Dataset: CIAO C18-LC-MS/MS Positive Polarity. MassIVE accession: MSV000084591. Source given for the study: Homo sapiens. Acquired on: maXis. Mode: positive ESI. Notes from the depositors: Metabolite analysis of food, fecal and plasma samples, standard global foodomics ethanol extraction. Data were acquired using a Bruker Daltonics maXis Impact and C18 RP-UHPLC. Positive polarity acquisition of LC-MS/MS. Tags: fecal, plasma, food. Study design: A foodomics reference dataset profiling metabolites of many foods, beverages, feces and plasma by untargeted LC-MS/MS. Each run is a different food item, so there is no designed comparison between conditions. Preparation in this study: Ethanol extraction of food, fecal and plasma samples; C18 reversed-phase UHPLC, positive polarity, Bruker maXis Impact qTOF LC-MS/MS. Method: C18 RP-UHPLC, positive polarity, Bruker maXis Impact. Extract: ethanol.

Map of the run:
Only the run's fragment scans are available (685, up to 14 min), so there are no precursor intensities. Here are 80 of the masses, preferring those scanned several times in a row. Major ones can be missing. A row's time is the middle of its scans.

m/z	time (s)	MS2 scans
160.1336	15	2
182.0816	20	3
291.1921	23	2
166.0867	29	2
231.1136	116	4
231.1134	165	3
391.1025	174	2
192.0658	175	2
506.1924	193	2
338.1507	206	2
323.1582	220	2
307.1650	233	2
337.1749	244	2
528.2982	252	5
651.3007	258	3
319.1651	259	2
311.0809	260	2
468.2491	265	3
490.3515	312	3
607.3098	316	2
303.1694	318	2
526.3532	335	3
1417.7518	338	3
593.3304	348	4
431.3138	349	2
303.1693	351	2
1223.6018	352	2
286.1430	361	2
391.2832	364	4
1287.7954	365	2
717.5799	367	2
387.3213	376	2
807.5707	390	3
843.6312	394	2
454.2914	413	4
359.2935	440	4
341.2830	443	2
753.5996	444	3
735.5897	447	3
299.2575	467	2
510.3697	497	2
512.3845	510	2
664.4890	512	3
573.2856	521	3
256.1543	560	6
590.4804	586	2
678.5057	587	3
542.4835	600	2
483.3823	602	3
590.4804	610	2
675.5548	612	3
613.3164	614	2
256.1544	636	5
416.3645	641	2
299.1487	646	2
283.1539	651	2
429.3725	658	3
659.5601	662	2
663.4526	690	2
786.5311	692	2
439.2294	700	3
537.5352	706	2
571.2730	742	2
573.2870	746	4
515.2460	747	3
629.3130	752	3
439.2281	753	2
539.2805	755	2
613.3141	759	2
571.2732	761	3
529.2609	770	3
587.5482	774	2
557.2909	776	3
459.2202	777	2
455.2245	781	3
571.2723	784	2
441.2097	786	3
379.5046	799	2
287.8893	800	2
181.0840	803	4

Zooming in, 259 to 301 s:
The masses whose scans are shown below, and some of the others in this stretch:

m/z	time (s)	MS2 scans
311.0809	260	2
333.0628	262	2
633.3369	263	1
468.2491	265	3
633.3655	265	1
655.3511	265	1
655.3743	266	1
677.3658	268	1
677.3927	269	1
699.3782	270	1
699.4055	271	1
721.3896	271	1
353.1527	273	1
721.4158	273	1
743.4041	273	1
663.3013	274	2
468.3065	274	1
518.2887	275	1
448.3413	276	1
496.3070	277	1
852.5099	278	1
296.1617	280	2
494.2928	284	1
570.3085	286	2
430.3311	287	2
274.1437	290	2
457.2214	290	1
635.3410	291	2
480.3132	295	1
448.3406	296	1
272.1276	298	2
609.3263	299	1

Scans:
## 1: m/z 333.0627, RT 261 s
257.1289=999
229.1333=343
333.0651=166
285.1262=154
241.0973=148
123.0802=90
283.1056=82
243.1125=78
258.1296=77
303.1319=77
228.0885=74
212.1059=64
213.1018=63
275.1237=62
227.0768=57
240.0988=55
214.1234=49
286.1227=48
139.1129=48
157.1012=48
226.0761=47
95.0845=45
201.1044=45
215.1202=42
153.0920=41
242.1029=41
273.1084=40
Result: Composition C12H14N4NaO4S+; not identified further. Another ion of the same compound would help confirm this. Much of the strong signal is not assigned to this ion.

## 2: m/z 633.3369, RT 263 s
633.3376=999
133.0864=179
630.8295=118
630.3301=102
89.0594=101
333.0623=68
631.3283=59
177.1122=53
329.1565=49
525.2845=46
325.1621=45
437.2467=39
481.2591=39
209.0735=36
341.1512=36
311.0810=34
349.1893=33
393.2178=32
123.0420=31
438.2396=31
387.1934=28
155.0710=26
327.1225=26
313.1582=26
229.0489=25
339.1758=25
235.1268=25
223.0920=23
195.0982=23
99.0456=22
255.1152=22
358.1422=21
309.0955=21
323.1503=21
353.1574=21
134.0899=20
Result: Low-mass fragments fit 155.0710 C8H11O3+, 133.0864 C6H13O3+, 89.0594 C4H9O2+. Possible markers: 133.0864 (polyethylene glycol unit), 89.0594 (polyethylene glycol unit). No formula scored well. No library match.

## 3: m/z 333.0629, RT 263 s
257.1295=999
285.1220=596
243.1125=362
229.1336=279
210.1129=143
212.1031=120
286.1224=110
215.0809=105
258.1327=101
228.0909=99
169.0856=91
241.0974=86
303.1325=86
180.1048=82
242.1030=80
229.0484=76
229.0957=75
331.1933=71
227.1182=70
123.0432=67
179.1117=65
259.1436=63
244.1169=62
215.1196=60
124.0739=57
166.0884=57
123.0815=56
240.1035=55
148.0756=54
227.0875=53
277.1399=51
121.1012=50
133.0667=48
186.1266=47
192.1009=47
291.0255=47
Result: Composition C12H14N4NaO4S+; not identified further. Another ion of the same compound would help confirm this. Much of the strong signal is not assigned to this ion.

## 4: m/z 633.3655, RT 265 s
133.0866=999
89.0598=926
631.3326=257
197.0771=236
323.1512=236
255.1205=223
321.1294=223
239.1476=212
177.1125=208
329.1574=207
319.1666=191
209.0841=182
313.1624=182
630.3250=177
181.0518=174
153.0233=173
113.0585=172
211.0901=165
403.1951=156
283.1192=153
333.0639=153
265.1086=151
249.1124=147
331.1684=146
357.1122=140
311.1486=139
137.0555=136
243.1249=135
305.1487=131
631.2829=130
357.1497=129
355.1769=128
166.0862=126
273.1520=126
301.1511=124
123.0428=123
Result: Low-mass fragments fit 133.0866 C6H13O3+, 89.0598 C4H9O2+. Possible markers: 133.0866 (polyethylene glycol unit), 89.0598 (polyethylene glycol unit). No formula scored well. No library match.

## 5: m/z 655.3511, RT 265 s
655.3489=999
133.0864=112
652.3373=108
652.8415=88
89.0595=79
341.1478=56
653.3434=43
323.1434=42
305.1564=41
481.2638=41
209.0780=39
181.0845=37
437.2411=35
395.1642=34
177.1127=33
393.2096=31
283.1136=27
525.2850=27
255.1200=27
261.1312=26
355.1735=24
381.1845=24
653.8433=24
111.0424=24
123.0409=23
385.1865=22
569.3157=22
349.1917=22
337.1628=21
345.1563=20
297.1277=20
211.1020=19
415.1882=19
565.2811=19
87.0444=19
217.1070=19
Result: Low-mass fragments fit 133.0864 C6H13O3+, 89.0595 C4H9O2+, 87.0444 C4H7O2+. Possible markers: 133.0864 (polyethylene glycol unit), 89.0595 (polyethylene glycol unit). No formula scored well. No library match.

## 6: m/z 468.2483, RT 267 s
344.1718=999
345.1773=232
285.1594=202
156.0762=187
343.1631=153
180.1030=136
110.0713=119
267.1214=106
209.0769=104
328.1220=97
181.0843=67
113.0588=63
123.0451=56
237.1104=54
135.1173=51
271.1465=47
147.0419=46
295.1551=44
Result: Low-mass fragments fit 156.0762 C6H10N3O2+, 135.1173 C10H15+. No formula scored well. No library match.

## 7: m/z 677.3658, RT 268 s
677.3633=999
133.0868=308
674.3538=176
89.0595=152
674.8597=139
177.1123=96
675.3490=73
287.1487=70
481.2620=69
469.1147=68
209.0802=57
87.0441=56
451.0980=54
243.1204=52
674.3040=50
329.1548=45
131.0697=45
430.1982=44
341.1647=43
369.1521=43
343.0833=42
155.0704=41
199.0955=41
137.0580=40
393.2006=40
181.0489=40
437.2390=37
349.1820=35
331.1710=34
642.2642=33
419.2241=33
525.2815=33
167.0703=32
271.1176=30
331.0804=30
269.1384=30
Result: Low-mass fragments fit 133.0868 C6H13O3+, 89.0595 C4H9O2+, 87.0441 C4H7O2+. Possible markers: 133.0868 (polyethylene glycol unit), 89.0595 (polyethylene glycol unit). No formula scored well. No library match.

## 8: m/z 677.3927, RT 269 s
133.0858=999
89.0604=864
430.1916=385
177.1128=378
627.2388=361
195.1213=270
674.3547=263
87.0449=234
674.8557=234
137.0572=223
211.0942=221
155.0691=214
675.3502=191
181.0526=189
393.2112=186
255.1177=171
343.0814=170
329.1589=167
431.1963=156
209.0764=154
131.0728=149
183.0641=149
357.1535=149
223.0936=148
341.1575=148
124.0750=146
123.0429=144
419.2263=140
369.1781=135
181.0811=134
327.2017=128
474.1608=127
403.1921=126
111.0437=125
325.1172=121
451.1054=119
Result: Low-mass fragments fit 89.0604 C4H9O2+, 87.0449 C4H7O2+. Possible markers: 89.0604 (polyethylene glycol unit). No formula scored well. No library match.

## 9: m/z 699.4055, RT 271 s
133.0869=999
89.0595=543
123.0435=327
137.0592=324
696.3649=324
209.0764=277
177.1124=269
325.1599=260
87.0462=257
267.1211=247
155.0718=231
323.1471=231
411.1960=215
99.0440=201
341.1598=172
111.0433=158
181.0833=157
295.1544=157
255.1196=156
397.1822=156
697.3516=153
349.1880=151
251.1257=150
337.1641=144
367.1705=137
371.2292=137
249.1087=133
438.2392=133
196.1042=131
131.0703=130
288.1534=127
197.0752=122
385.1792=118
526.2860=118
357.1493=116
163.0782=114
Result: Low-mass fragments fit 133.0869 C6H13O3+, 89.0595 C4H9O2+. Possible markers: 133.0869 (polyethylene glycol unit), 89.0595 (polyethylene glycol unit). No formula scored well. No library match.

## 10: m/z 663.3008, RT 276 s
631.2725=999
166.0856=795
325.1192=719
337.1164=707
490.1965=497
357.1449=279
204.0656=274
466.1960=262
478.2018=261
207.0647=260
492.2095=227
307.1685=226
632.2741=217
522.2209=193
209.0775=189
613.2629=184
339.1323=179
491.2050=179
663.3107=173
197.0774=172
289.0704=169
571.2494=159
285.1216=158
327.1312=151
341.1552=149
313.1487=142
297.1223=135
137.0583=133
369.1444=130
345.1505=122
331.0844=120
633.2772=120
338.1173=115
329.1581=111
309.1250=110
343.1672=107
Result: Assigned ions: 631.2725 C34H39N4O8+, 166.0856 C9H12NO2+. Ion C35H43N4O9+, likely [M+H]+ of C35H42N4O9; structure open.
Possible structures for C35H42N4O9 [M+H]+ (probability): COC(=O)C1C(=O)c2c([nH]c(Cc3[nH]c(C=O)c(C)c3CCO)c2C)C1c1[nH]c(CC2NC(=O)C(CCO)=C2C)c(C)c1CCC(=O)O (in silico): 0.22; none of these: 0.78

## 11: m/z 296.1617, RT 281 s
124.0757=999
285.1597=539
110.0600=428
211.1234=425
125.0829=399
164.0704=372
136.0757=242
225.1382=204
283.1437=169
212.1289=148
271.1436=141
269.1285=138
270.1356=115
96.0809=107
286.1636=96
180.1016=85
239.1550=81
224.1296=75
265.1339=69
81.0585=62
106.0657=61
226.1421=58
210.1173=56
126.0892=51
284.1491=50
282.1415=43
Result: Low-mass fragments fit 106.0657 C7H8N+, 96.0809 C6H10N+. No formula scored well. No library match.

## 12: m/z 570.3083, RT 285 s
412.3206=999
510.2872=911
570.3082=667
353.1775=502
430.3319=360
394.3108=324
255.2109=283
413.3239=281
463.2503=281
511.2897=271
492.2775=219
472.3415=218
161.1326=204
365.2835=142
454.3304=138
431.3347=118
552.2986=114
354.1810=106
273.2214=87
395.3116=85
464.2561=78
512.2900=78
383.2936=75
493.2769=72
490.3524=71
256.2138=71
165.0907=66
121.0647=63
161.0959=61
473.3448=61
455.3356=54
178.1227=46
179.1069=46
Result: Fragments: 510.2872 C27H44NO6S+, 412.3206 C27H42NO2+. Ion C29H48NO8S+, likely [M+H]+ of C29H47NO8S; structure open.

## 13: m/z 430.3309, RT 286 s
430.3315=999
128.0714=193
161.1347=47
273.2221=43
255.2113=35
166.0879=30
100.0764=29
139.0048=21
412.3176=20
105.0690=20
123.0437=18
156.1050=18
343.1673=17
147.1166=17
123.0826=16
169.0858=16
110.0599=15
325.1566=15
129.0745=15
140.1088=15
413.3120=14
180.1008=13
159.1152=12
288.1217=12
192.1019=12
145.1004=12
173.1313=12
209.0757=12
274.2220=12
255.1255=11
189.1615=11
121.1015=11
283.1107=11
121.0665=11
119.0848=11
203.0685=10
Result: Composition C27H44NO3+; not identified further.

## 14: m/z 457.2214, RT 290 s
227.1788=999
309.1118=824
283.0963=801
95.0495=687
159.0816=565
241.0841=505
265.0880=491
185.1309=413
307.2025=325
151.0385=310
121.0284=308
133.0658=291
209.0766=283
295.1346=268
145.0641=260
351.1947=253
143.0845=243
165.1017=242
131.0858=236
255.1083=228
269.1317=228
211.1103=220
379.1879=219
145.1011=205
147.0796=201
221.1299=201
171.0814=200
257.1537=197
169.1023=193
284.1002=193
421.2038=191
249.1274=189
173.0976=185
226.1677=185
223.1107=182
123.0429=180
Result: Losses from the precursor: 2 H2O to 421.2038. Best ion formula, uncertain: C26H33O7+.

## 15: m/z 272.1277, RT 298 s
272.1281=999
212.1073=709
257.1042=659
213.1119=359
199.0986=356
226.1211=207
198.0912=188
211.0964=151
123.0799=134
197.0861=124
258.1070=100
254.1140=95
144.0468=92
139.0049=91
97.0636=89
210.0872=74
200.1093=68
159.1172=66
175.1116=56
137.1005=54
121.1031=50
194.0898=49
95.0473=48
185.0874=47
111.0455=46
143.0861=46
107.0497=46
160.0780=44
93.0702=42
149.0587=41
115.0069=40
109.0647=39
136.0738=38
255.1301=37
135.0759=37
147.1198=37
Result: Losses from the precursor: C2H4O2 to 212.1073. Best ion formula, uncertain: C16H18NO3+. This spectrum alone may not be enough to confirm it.

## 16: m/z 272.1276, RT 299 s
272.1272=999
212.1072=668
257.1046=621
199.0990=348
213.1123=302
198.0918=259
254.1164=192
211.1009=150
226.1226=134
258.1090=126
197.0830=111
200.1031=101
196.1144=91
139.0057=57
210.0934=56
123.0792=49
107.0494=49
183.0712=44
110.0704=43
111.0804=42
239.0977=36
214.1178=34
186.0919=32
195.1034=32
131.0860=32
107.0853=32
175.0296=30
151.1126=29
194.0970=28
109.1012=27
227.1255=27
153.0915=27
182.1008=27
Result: Peaks explained: 254.1164 C16H16NO2+, 226.1226 C15H16NO+, 212.1072 C14H14NO+, 198.0918 C13H12NO+, 111.0804 C7H11O+, 107.0494 C7H7O+. Ion C16H18NO3+, likely [M+H]+ of C16H17NO3; structure open.

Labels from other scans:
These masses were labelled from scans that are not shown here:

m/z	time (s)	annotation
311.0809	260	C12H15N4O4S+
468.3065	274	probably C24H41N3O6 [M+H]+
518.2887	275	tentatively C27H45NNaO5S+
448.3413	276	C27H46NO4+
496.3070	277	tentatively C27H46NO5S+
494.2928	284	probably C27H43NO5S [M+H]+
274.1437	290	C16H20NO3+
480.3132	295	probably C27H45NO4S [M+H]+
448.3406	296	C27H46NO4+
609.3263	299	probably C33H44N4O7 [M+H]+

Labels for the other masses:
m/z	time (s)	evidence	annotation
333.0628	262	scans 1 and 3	probably C12H14N4NaO4S+ (the spectrum may be mixed)
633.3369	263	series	probably an ethoxylated polymer, in a series 44.026 Da apart in neutral mass
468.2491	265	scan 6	unlabelled
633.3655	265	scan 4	unlabelled
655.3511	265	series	probably an ethoxylated polymer, in a series 44.026 Da apart in neutral mass
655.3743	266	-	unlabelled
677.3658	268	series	probably an ethoxylated polymer, in a series 44.026 Da apart in neutral mass
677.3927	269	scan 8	unlabelled
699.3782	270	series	probably an ethoxylated polymer, in a series 44.026 Da apart in neutral mass
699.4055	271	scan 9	unlabelled
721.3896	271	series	probably an ethoxylated polymer, in a series 44.026 Da apart in neutral mass
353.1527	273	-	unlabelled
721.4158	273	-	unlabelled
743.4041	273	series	probably an ethoxylated polymer, in a series 44.026 Da apart in neutral mass
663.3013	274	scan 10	probably C35H42N4O9 [M+H]+
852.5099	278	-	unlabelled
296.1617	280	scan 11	unlabelled
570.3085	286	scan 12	probably C29H47NO8S [M+H]+
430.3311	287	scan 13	C27H44NO3+
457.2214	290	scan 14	tentatively C26H33O7+
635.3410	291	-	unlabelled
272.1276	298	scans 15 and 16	probably C16H17NO3 [M+H]+